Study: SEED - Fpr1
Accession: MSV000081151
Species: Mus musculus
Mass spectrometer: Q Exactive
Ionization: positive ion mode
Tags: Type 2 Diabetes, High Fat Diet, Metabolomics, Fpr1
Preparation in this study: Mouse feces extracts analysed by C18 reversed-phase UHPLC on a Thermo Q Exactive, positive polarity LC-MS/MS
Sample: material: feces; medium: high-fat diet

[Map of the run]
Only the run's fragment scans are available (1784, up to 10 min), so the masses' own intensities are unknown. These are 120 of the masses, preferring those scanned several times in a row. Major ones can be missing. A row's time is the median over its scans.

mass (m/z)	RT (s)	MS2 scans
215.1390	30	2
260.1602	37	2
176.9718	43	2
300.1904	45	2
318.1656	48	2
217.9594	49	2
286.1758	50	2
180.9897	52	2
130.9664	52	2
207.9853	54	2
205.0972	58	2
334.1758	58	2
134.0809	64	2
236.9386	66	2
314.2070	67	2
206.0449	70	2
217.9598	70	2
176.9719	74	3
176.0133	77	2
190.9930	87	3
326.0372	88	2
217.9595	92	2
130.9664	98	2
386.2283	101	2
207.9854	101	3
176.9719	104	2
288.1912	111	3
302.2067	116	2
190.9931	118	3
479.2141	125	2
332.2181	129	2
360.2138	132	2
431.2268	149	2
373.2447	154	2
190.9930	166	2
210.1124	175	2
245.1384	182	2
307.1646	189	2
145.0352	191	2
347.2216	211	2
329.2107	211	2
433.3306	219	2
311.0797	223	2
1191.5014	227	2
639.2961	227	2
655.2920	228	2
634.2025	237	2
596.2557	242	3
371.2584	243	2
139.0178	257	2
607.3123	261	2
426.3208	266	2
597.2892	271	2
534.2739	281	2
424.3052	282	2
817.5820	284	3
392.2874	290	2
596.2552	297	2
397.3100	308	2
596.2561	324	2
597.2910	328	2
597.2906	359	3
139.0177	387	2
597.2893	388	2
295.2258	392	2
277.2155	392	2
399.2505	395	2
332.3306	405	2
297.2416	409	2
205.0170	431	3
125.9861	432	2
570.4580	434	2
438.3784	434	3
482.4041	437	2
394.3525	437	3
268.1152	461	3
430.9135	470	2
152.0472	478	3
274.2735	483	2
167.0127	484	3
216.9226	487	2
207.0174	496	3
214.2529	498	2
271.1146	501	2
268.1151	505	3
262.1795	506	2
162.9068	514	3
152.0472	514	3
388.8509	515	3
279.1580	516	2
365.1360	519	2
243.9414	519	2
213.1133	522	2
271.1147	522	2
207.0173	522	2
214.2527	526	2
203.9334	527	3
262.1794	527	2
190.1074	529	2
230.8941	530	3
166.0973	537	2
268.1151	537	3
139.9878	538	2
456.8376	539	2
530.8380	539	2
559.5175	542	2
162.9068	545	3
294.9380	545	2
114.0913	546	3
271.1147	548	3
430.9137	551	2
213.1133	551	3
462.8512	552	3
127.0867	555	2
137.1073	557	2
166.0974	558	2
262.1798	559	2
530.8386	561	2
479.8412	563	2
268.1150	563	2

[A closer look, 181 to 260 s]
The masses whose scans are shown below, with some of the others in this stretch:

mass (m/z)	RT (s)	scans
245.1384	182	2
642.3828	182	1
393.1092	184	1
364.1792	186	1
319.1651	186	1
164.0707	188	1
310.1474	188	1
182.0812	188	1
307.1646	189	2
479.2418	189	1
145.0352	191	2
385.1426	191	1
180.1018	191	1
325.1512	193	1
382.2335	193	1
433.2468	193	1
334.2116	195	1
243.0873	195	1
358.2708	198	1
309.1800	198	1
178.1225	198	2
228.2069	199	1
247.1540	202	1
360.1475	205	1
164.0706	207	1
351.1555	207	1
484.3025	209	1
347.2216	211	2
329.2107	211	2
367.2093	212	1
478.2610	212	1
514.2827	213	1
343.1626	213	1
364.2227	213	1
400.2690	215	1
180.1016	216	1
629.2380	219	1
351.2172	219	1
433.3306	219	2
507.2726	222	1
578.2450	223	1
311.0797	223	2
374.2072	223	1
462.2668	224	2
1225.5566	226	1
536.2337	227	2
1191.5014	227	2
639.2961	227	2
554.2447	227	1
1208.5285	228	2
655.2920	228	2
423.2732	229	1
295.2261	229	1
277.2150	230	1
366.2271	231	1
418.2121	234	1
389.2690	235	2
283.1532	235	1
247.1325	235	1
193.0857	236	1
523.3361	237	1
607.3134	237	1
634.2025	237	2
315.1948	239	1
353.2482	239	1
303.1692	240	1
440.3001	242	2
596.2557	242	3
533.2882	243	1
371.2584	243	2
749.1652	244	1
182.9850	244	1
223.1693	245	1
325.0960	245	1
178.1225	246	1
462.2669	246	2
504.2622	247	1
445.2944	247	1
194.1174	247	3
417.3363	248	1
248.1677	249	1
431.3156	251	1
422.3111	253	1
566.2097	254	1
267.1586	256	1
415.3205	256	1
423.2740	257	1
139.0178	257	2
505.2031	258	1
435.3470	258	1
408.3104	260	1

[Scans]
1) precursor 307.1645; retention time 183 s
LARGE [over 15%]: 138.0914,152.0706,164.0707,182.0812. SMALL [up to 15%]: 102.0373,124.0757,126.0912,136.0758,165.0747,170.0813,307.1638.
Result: Composition C16H23N2O4+; not identified further.
Assigned peaks: 307.1638 C16H23N2O4+ precursor | 182.0812 C9H12NO3+ | 170.0813 C8H12NO3+ | 164.0707 C9H10NO2+ | 152.0706 C8H10NO2+ | 138.0914 C8H12NO+ | 136.0758 C8H10NO+ | 126.0912 C7H12NO+

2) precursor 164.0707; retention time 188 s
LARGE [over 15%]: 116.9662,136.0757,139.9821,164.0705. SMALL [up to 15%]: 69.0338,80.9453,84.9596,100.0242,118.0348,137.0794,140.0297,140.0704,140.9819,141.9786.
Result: Composition C9H10NO2+; not identified further. Another ion of the same compound would help confirm this.
Assigned peaks: 164.0705 C9H10NO2+ precursor | 136.0757 C8H10NO+

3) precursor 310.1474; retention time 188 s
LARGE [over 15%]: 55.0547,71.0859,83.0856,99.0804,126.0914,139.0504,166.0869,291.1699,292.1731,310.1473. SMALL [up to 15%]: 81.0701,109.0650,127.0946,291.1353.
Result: By mass alone: 166.0869 C9H12NO2+, 139.0504 C6H7N2O2+, 126.0914 C7H12NO+, 109.0650 C7H9O+, 99.0804 C6H11O+, 83.0856 C6H11+, 81.0701 C6H9+, 71.0859 C5H11+, 55.0547 C4H7+.

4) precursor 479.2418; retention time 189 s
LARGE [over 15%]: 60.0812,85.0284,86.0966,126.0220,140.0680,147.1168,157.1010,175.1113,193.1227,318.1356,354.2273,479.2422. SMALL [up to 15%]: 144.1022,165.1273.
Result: By mass alone: 165.1273 C11H17O+, 157.1010 C12H13+, 147.1168 C11H15+, 144.1022 C7H14NO2+, 86.0966 C5H12N+, 85.0284 C4H5O2+, 60.0812 C3H10N+. Candidate ion formulas, none certain: C21H39N2O8S+ 0.19.

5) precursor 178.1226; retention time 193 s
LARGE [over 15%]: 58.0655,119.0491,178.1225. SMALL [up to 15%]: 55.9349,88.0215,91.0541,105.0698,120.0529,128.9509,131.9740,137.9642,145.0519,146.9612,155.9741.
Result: Composition C11H16NO+; not identified further.
Assigned peaks: 178.1225 C11H16NO+ precursor | 119.0491 C8H7O+ | 91.0541 C7H7+ | 58.0655 C3H8N+
Possible structures for C11H16NO [M]+ (probability): 28% (2-formylphenyl)methyl-trimethylazanium, C[N+](C)(C)Cc1ccccc1C=O | 17% trimethyl(phenacyl)azanium, C[N+](C)(C)CC(=O)c1ccccc1 | 11% (3-formylphenyl)methyl-trimethylazanium, C[N+](C)(C)Cc1cccc(C=O)c1 | 7% (4-formylphenyl)methyl-trimethylazanium, C[N+](C)(C)Cc1ccc(C=O)cc1 | 37% not listed

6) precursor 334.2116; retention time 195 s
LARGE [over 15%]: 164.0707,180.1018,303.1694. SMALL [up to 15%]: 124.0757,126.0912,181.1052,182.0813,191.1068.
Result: Losses from the precursor: CH5N to 303.1694. By mass alone: 126.0912 C7H12NO+, 124.0757 C7H10NO+. Candidate ion formulas, none certain: C18H28N3O3+ 0.12.

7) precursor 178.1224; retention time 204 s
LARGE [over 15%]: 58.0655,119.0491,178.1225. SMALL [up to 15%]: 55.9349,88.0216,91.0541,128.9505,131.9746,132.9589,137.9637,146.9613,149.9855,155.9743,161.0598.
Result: Composition C11H16NO+; not identified further.
Assigned peaks: 178.1225 C11H16NO+ precursor | 119.0491 C8H7O+ | 91.0541 C7H7+ | 58.0655 C3H8N+
Possible structures for C11H16NO [M]+ (probability): 28% (2-formylphenyl)methyl-trimethylazanium, C[N+](C)(C)Cc1ccccc1C=O | 17% trimethyl(phenacyl)azanium, C[N+](C)(C)CC(=O)c1ccccc1 | 11% (3-formylphenyl)methyl-trimethylazanium, C[N+](C)(C)Cc1cccc(C=O)c1 | 7% (4-formylphenyl)methyl-trimethylazanium, C[N+](C)(C)Cc1ccc(C=O)cc1 | 37% not listed

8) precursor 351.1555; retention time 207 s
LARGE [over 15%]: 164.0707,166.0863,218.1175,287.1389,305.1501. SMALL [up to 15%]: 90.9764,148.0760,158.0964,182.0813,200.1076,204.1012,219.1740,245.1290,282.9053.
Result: Ion formula probably C17H23N2O6+.
Assigned peaks: 305.1501 C16H21N2O4+ | 287.1389 C16H19N2O3+ | 245.1290 C14H17N2O2+ | 219.1740 C15H23O+ | 218.1175 C13H16NO2+ | 204.1012 C12H14NO2+ | 200.1076 C13H14NO+ | 182.0813 C9H12NO3+ | 166.0863 C9H12NO2+ | 164.0707 C9H10NO2+ | 158.0964 C11H12N+ | 148.0760 C9H10NO+

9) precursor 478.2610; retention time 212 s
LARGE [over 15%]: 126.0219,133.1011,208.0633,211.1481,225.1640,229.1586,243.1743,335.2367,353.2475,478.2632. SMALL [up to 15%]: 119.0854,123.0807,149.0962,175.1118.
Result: Ion C26H40NO5S+, likely [M+H-2H2O]+ of C26H43NO7S; structure open. Class: Steroids and steroid derivatives.
Assigned peaks: 478.2632 C26H40NO5S+ precursor | 353.2475 C24H33O2+ | 335.2367 C24H31O+ | 243.1743 C17H23O+ | 229.1586 C16H21O+ | 225.1640 C17H21+ | 211.1481 C16H19+ | 208.0633 C7H14NO4S+ | 175.1118 C12H15O+ | 149.0962 C10H13O+ | 133.1011 C10H13+ | 126.0219 C2H8NO3S+ | 123.0807 C8H11O+ | 119.0854 C9H11+
Possible structures (probability): 7% CC(CCC(=O)NCCS(=O)(=O)O)C1CCC2C3C=CC4CC(=O)CCC4(C)C3CC(O)C12C as [M+H-H2O]+ (in silico) | 4% CC(CCC(=O)NCCS(=O)(=O)O)C1CCC2=C3CCC4CC(=O)CCC4(C)C3C=CC21C as [M+H]+ (in silico) | 89% not listed

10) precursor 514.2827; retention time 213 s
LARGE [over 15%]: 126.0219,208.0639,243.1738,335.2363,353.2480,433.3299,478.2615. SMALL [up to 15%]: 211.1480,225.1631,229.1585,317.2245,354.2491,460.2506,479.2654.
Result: Elutes with scan 9, and the two masses fit one molecule, C26H43NO7S, as [M+H-2H2O]+ there and [M+H]+ here. Level 3: C26H43NO7S | [M+H]+ | CC(CCC(=O)NCCS(=O)(=O)O)C1CCC2C3C(O)CC4CC(=O)CCC4(C)C3CC(O)C12C or isomer.
Assigned peaks: 478.2615 C26H40NO5S+ | 460.2506 C26H38NO4S+ | 353.2480 C24H33O2+ | 335.2363 C24H31O+ | 243.1738 C17H23O+ | 229.1585 C16H21O+ | 225.1631 C17H21+ | 211.1480 C16H19+ | 208.0639 C7H14NO4S+ | 126.0219 C2H8NO3S+

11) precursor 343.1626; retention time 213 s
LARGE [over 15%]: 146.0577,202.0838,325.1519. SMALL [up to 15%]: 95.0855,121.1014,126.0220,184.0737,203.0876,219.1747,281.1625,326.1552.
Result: Losses from the precursor: H2O to 325.1519. Candidate ion formulas, none certain: C17H24N2NaO4+ 0.33.

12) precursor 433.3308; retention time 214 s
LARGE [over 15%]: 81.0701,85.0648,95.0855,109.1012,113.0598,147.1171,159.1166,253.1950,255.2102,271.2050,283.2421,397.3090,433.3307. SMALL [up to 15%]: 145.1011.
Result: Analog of 24-oxocholesterol (LMST01010133) (CC(C)C(=O)CCC(C)C1CCC2C3CC=C4CC(O)CCC4(C)C3CCC12C); mass difference +31.9898, +O2. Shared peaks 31, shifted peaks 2. Ion C27H45O4+, neutral C27H44O4. The scaffold is a hypothesis.
Assigned peaks: 433.3307 C27H45O4+ precursor | 397.3090 C27H41O2+ | 283.2421 C21H31+ | 271.2050 C19H27O+ | 255.2102 C19H27+ | 159.1166 C12H15+ | 147.1171 C11H15+ | 145.1011 C11H13+ | 113.0598 C6H9O2+ | 109.1012 C8H13+ | 95.0855 C7H11+ | 81.0701 C6H9+

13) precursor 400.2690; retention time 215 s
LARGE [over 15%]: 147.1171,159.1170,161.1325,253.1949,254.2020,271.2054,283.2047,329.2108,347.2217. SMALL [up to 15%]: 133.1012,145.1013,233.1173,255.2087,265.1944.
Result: [M+NH4]+ of C21H34O6; a weak lead is CC12CCC(O)CC1CCC1C2C(O)CC2(C)C1CCC2(O)C(O)C(=O)O or something close to it. Class: Steroids and steroid derivatives.
Assigned peaks: 347.2217 C21H31O4+ | 329.2108 C21H29O3+ | 283.2047 C20H27O+ | 271.2054 C19H27O+ | 265.1944 C20H25+ | 254.2020 C19H26+• | 253.1949 C19H25+ | 161.1325 C12H17+ | 159.1170 C12H15+ | 147.1171 C11H15+ | 145.1013 C11H13+ | 133.1012 C10H13+
Possible structures for C21H34O6 [M+NH4]+ (probability): 37% CC12CCC(O)CC1CCC1C2C(O)CC2(C)C1CCC2(O)C(O)C(=O)O | 63% not listed

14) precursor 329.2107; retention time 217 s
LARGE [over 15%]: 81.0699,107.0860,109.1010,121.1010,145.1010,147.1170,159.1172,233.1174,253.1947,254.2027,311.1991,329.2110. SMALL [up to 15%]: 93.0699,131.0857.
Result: Composition C21H29O3+; not identified further. Class: Steroids and steroid derivatives.
Assigned peaks: 329.2110 C21H29O3+ precursor | 254.2027 C19H26+• | 253.1947 C19H25+ | 233.1174 C14H17O3+ | 159.1172 C12H15+ | 147.1170 C11H15+ | 145.1010 C11H13+ | 131.0857 C10H11+ | 121.1010 C9H13+ | 109.1010 C8H13+ | 107.0860 C8H11+ | 93.0699 C7H9+ | 81.0699 C6H9+

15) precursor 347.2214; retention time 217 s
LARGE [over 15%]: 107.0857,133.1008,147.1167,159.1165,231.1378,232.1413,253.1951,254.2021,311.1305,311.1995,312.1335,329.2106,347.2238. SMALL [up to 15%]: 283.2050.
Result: Appears at about the same time as scan 13, and the two masses fit one molecule, C21H34O6, as [M+NH4]+ there and [M+H-2H2O]+ here. The ion is then C21H31O4+.
Assigned peaks: 347.2238 C21H31O4+ precursor | 329.2106 C21H29O3+ | 311.1995 C21H27O2+ | 283.2050 C20H27O+ | 254.2021 C19H26+• | 253.1951 C19H25+ | 231.1378 C15H19O2+ | 159.1165 C12H15+ | 147.1167 C11H15+ | 133.1008 C10H13+ | 107.0857 C8H11+
Possible structures (probability): 12% Tetrahydrocortisone, CC12CCC(O)CC1CCC1C2C(=O)CC2(C)C1CCC2(O)C(=O)CO as [M+H-H2O]+ | 12% CC12CCC(O)CC1=CCC1C2CCC2(C)C1CC1OC12C(=O)CO as [M+H]+ | 5% COC(=O)OC1CCC2(C)C(=CCC3C4CCC(=O)C4(C)CCC32)C1 as [M+H]+ | 4% 21-hydroxy-5beta-pregnane-3,11,20-trione, CC12CC(=O)C3C(CCC4CC(=O)CCC43C)C1CCC2C(=O)CO as [M+H]+ | 3% CC1OC(=O)C23CCC4C(CC=C5CC(O)CCC54C)C2(O)CCC13 as [M+H]+ | 64% not listed

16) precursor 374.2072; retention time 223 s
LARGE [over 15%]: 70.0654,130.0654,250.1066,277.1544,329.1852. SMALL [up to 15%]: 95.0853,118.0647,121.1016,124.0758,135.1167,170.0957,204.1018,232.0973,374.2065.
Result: Ion formula probably C20H28N3O4+. A better scan would help confirm this.
Assigned peaks: 374.2065 C20H28N3O4+ precursor | 329.1852 C19H25N2O3+ | 277.1544 C15H21N2O3+ | 250.1066 C13H16NO4+ | 232.0973 C13H14NO3+ | 204.1018 C12H14NO2+ | 170.0957 C12H12N+ | 135.1167 C10H15+ | 130.0654 C9H8N+ | 124.0758 C7H10NO+ | 121.1016 C9H13+ | 118.0647 C8H8N+ | 95.0853 C7H11+ | 70.0654 C4H8N+

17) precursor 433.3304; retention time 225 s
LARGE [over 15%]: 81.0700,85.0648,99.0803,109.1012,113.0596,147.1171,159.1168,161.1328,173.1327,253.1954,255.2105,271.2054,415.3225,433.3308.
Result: Composition C27H45O4+; not identified further.
Assigned peaks: 433.3308 C27H45O4+ precursor | 271.2054 C19H27O+ | 255.2105 C19H27+ | 173.1327 C13H17+ | 161.1328 C12H17+ | 159.1168 C12H15+ | 147.1171 C11H15+ | 113.0596 C6H9O2+ | 109.1012 C8H13+ | 99.0803 C6H11O+ | 85.0648 C5H9O+ | 81.0700 C6H9+

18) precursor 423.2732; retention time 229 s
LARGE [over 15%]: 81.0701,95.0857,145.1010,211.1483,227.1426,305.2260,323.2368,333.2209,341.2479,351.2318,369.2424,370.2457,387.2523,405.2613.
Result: Composition C24H39O6+; not identified further. Class: Steroids and steroid derivatives.
Assigned peaks: 387.2523 C24H35O4+ | 369.2424 C24H33O3+ | 351.2318 C24H31O2+ | 341.2479 C23H33O2+ | 333.2209 C24H29O+ | 323.2368 C23H31O+ | 305.2260 C23H29+ | 227.1426 C16H19O+ | 211.1483 C16H19+ | 145.1010 C11H13+ | 95.0857 C7H11+ | 81.0701 C6H9+

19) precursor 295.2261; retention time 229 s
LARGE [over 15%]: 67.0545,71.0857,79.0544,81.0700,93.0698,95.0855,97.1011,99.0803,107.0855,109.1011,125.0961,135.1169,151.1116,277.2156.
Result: Ion C18H31O3+, likely [M+H]+ of C18H30O3; structure open. Class: Fatty Acyls.
Assigned peaks: 277.2156 C18H29O2+ | 151.1116 C10H15O+ | 135.1169 C10H15+ | 125.0961 C8H13O+ | 109.1011 C8H13+ | 107.0855 C8H11+ | 99.0803 C6H11O+ | 97.1011 C7H13+ | 95.0855 C7H11+ | 93.0698 C7H9+ | 81.0700 C6H9+ | 79.0544 C6H7+ | 71.0857 C5H11+ | 67.0545 C5H7+

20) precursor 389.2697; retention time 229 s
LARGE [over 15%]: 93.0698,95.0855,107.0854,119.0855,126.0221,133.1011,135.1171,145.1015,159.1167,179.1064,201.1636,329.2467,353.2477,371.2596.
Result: Composition C24H37O4+; not identified further. Class: Steroids and steroid derivatives.
Assigned peaks: 353.2477 C24H33O2+ | 329.2467 C22H33O2+ | 201.1636 C15H21+ | 179.1064 C11H15O2+ | 159.1167 C12H15+ | 145.1015 C11H13+ | 135.1171 C10H15+ | 133.1011 C10H13+ | 119.0855 C9H11+ | 107.0854 C8H11+ | 95.0855 C7H11+ | 93.0698 C7H9+

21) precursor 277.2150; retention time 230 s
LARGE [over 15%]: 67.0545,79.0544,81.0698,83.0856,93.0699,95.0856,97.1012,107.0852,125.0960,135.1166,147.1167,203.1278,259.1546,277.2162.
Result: Appears at about the same time as scan 19, and together they fit one molecule, C18H30O3, as [M+H]+ there and [M+H-H2O]+ here. That would make the ion C18H29O2+.
Assigned peaks: 277.2162 C18H29O2+ precursor | 147.1167 C11H15+ | 135.1166 C10H15+ | 125.0960 C8H13O+ | 107.0852 C8H11+ | 97.1012 C7H13+ | 95.0856 C7H11+ | 93.0699 C7H9+ | 83.0856 C6H11+ | 81.0698 C6H9+ | 79.0544 C6H7+ | 67.0545 C5H7+

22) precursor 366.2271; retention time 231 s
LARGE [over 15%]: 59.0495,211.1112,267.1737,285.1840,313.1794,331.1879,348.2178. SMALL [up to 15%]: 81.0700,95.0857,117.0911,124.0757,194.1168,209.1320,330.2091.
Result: Ion C20H32NO5+, likely [M+NH4]+ of C20H28O5; structure open. Class: Prenol lipids.
Assigned peaks: 348.2178 C20H30NO4+ | 313.1794 C20H25O3+ | 285.1840 C19H25O2+ | 267.1737 C19H23O+ | 194.1168 C11H16NO2+ | 117.0911 C6H13O2+ | 95.0857 C7H11+ | 81.0700 C6H9+ | 59.0495 C3H7O+

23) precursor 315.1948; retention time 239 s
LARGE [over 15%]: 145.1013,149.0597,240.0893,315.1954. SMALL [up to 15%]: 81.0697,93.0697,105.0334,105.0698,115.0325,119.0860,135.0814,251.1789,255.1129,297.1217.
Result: Composition C20H27O3+; not identified further.
Assigned peaks: 315.1954 C20H27O3+ precursor | 251.1789 C19H23+ | 149.0597 C9H9O2+ | 145.1013 C11H13+ | 135.0814 C9H11O+ | 119.0860 C9H11+ | 105.0698 C8H9+ | 105.0334 C7H5O+ | 93.0697 C7H9+ | 81.0697 C6H9+

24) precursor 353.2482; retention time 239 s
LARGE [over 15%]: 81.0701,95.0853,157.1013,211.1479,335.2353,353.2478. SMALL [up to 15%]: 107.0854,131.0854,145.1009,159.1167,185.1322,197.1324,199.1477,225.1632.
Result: Composition C24H33O2+; not identified further. Possibly formed in the source.
Assigned peaks: 353.2478 C24H33O2+ precursor | 225.1632 C17H21+ | 211.1479 C16H19+ | 199.1477 C15H19+ | 197.1324 C15H17+ | 185.1322 C14H17+ | 159.1167 C12H15+ | 157.1013 C12H13+ | 145.1009 C11H13+ | 131.0854 C10H11+ | 107.0854 C8H11+ | 95.0853 C7H11+ | 81.0701 C6H9+

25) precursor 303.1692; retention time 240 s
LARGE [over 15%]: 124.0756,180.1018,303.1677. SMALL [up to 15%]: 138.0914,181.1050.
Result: Ion formula probably C17H23N2O3+. Possibly formed in the source.
Assigned peaks: 303.1677 C17H23N2O3+ precursor | 180.1018 C10H14NO2+ | 124.0756 C7H10NO+

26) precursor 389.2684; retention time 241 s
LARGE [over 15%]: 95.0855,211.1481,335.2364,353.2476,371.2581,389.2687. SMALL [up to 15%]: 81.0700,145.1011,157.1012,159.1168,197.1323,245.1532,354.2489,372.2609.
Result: Composition C24H37O4+; not identified further. Class: Steroids and steroid derivatives.
Assigned peaks: 389.2687 C24H37O4+ precursor | 371.2581 C24H35O3+ | 353.2476 C24H33O2+ | 335.2364 C24H31O+ | 245.1532 C16H21O2+ | 211.1481 C16H19+ | 197.1323 C15H17+ | 159.1168 C12H15+ | 157.1012 C12H13+ | 145.1011 C11H13+ | 95.0855 C7H11+ | 81.0700 C6H9+

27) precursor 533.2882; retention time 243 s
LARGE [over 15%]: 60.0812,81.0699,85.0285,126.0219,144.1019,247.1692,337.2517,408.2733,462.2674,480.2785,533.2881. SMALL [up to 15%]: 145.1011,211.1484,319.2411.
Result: By mass alone: 145.1011 C11H13+, 144.1019 C7H14NO2+, 85.0285 C4H5O2+, 81.0699 C6H9+, 60.0812 C3H10N+.

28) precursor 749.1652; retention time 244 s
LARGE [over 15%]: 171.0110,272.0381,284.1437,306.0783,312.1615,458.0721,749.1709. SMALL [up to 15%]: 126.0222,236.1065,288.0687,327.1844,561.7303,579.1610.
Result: Acid Blue 9, C37H36N2O9S3, [M+H]+, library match (level 2). SMILES CCN(Cc1cccc(S(=O)(=O)[O-])c1)c1ccc(C(=C2C=CC(=[N+](CC)Cc3cccc(S(=O)(=O)O)c3)C=C2)c2ccccc2S(=O)(=O)O)cc1.
Assigned peaks: 749.1709 C37H37N2O9S3+ precursor | 458.0721 C22H20NO6S2+ | 288.0687 C15H14NO3S+ | 284.1437 C21H18N+ | 272.0381 C14H10NO3S+ | 236.1065 C16H14NO+ | 171.0110 C7H7O3S+

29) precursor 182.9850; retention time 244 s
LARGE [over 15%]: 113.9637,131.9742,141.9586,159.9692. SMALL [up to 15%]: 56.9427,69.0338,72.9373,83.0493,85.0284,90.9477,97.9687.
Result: Likely inorganic or metal-containing ion.

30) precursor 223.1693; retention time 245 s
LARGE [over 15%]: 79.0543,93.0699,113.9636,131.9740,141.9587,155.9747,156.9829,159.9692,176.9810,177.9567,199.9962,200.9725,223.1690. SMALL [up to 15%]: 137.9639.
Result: Composition C14H23O2+; not identified further. A better scan would help confirm this. Much of the strong signal is not assigned to this ion.

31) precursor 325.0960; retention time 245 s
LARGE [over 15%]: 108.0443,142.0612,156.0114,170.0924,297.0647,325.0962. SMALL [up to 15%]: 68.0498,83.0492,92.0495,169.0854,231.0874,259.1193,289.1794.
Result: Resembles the [M+H]+ spectrum of sulfacytine (CCn1ccc(NS(=O)(=O)c2ccc(N)cc2)nc1=O, m/z 295.0859); the precursor differs by +CH2O. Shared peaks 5, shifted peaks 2. Ion C13H17N4O4S+, neutral C13H16N4O4S. The formula is firmer than the structure.
Assigned peaks: 325.0962 C13H17N4O4S+ precursor | 170.0924 C7H12N3O2+ | 156.0114 C6H6NO2S+ | 142.0612 C5H8N3O2+ | 108.0443 C6H6NO+ | 92.0495 C6H6N+ | 68.0498 C4H6N+

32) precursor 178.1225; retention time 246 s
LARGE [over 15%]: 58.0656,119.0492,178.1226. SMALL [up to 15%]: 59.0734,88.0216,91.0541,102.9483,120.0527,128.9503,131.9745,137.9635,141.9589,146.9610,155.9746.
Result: Composition C11H16NO+; not identified further. A better scan would help confirm this.
Assigned peaks: 178.1226 C11H16NO+ precursor | 119.0492 C8H7O+ | 91.0541 C7H7+ | 58.0656 C3H8N+
Possible structures for C11H16NO [M]+ (probability): 25% (2-formylphenyl)methyl-trimethylazanium, C[N+](C)(C)Cc1ccccc1C=O | 15% trimethyl(phenacyl)azanium, C[N+](C)(C)CC(=O)c1ccccc1 | 9% (3-formylphenyl)methyl-trimethylazanium, C[N+](C)(C)Cc1cccc(C=O)c1 | 6% (4-formylphenyl)methyl-trimethylazanium, C[N+](C)(C)Cc1ccc(C=O)cc1 | 45% not listed

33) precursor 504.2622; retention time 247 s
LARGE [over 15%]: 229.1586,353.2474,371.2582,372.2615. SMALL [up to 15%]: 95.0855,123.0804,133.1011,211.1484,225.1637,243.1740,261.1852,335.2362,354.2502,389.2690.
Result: Composition C24H42NO8S+; not identified further.

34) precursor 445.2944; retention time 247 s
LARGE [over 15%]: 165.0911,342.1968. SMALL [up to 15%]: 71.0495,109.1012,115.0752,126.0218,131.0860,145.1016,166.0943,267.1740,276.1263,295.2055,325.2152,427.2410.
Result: Ion C27H41O5+, likely [M+H]+ of C27H40O5; structure open.
Assigned peaks: 295.2055 C21H27O+ | 267.1740 C19H23O+ | 165.0911 C10H13O2+ | 71.0495 C4H7O+

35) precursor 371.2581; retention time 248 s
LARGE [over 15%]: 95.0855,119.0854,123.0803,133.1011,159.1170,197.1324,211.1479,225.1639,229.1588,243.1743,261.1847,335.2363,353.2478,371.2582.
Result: Composition C24H35O3+; not identified further. Class: Steroids and steroid derivatives.
Assigned peaks: 371.2582 C24H35O3+ precursor | 353.2478 C24H33O2+ | 335.2363 C24H31O+ | 261.1847 C17H25O2+ | 243.1743 C17H23O+ | 229.1588 C16H21O+ | 225.1639 C17H21+ | 211.1479 C16H19+ | 197.1324 C15H17+ | 159.1170 C12H15+ | 133.1011 C10H13+ | 123.0803 C8H11O+ | 119.0854 C9H11+ | 95.0855 C7H11+

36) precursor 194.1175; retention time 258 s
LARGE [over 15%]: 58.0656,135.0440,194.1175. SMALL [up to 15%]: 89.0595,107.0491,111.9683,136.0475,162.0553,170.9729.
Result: [M]+ of C11H16NO2; best candidate, uncertain: (4-carboxyphenyl)methyl-trimethylazanium, C[N+](C)(C)Cc1ccc(C(=O)O)cc1.
Assigned peaks: 194.1175 C11H16NO2+ precursor | 135.0440 C8H7O2+ | 107.0491 C7H7O+ | 58.0656 C3H8N+
Possible structures for C11H16NO2 [M]+ (probability): 57% (4-carboxyphenyl)methyl-trimethylazanium, C[N+](C)(C)Cc1ccc(C(=O)O)cc1 | 6% (3-carboxyphenyl)methyl-trimethylazanium, C[N+](C)(C)Cc1cccc(C(=O)O)c1 | 37% not listed

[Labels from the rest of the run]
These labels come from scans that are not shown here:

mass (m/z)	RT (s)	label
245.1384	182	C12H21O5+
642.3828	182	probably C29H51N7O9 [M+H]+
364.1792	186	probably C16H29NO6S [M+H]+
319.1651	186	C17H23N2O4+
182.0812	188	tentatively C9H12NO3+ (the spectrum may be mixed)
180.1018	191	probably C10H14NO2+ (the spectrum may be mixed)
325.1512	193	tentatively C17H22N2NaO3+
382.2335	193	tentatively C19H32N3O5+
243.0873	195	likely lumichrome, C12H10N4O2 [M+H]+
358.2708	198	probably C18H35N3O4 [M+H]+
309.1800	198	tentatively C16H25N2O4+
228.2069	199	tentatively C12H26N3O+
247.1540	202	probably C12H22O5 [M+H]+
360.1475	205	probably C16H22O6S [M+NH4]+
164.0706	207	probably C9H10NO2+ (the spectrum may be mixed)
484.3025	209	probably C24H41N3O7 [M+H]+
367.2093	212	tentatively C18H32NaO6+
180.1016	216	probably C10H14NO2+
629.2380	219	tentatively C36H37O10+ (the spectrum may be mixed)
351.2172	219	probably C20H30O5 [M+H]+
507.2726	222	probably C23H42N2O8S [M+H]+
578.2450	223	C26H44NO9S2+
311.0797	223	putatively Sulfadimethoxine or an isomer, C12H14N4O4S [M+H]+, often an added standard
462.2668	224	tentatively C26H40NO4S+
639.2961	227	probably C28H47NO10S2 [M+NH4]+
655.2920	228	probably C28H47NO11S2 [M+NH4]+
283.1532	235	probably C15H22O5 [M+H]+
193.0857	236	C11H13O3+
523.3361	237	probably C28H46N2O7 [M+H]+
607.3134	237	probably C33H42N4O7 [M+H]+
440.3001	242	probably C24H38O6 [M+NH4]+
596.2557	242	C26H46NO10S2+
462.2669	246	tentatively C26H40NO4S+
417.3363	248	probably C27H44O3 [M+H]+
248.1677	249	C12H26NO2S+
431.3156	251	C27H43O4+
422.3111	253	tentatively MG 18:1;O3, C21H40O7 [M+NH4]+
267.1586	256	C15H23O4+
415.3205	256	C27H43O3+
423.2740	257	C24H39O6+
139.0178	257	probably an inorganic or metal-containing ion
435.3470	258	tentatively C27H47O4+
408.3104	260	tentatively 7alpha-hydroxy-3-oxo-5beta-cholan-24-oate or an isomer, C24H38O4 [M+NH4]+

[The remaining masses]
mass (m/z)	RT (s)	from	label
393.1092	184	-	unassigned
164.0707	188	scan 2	probably C9H10NO2+
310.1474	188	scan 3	unassigned
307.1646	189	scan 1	C16H23N2O4+
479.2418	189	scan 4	unassigned
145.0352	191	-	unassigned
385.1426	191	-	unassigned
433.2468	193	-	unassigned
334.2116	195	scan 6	unassigned
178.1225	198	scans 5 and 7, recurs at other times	C11H16NO+ (perhaps background, or a peak's tail)
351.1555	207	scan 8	tentatively C17H23N2O6+
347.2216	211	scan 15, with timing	probably [M+H-2H2O]+ of the molecule that gives 400.2690 (C21H34O6)
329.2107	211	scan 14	C21H29O3+
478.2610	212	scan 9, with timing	probably [M+H-2H2O]+ of the molecule that gives 514.2827 (C26H43NO7S)
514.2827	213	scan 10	tentatively CC(CCC(=O)NCCS(=O)(=O)O)C1CCC2C3C(O)CC4CC(=O)CCC4(C)C3CC(O)C12C or an isomer, C26H43NO7S [M+H]+
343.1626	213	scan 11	unassigned
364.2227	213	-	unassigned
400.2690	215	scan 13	tentatively CC12CCC(O)CC1CCC1C2C(O)CC2(C)C1CCC2(O)C(O)C(=O)O or an isomer, C21H34O6 [M+NH4]+
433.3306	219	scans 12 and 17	C27H45O4+
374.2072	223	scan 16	tentatively C20H28N3O4+
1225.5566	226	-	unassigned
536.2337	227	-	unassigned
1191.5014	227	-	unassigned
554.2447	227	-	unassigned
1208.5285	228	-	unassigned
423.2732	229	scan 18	C24H39O6+
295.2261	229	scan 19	probably C18H30O3 [M+H]+
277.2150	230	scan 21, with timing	probably [M+H-H2O]+ of the molecule that gives 295.2261 (C18H30O3)
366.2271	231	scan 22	probably C20H28O5 [M+NH4]+
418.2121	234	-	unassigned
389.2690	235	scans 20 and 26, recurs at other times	C24H37O4+ (perhaps background, or a peak's tail)
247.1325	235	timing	probably [M+H-2H2O]+ of the molecule that gives 283.1532 (C15H22O5)
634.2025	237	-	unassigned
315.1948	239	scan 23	C20H27O3+
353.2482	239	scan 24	C24H33O2+
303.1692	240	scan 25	tentatively C17H23N2O3+
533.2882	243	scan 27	unassigned
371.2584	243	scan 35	C24H35O3+
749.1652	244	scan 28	putatively Acid Blue 9, C37H36N2O9S3 [M+H]+, usually a lab contaminant
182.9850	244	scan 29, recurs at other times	probably an inorganic or metal-containing ion (perhaps background, or a peak's tail)
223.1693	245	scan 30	probably C14H23O2+ (the spectrum may be mixed)
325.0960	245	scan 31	probably C13H16N4O4S [M+H]+
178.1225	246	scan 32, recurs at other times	probably C11H16NO+ (perhaps background, or a peak's tail)
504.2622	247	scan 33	probably C24H42NO8S+
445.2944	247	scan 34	probably C27H40O5 [M+H]+
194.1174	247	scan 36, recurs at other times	tentatively (4-carboxyphenyl)methyl-trimethylazanium, C11H16NO2 [M]+, usually a lab contaminant (perhaps background, or a peak's tail)
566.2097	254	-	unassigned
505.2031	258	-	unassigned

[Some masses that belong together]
- At 213 s, 2 masses probably come from one molecule, tentatively CC(CCC(=O)NCCS(=O)(=O)O)C1CCC2C3C(O)CC4CC(=O)CCC4(C)C3CC(O)C12C or an isomer (C26H43NO7S): 514.2827 [M+H]+ and 478.2610 [M+H-2H2O]+.
- At 215 s, 2 masses probably come from one molecule, tentatively CC12CCC(O)CC1CCC1C2C(O)CC2(C)C1CCC2(O)C(O)C(=O)O or an isomer (C21H34O6): 400.2690 [M+NH4]+ and 347.2216 [M+H-2H2O]+.
- At 229 s, 2 masses probably come from one molecule, C18H30O3: 295.2261 [M+H]+ and 277.2150 [M+H-H2O]+.
- At 235 s, 2 masses probably come from one molecule, C15H22O5: 283.1532 [M+H]+ and 247.1325 [M+H-2H2O]+.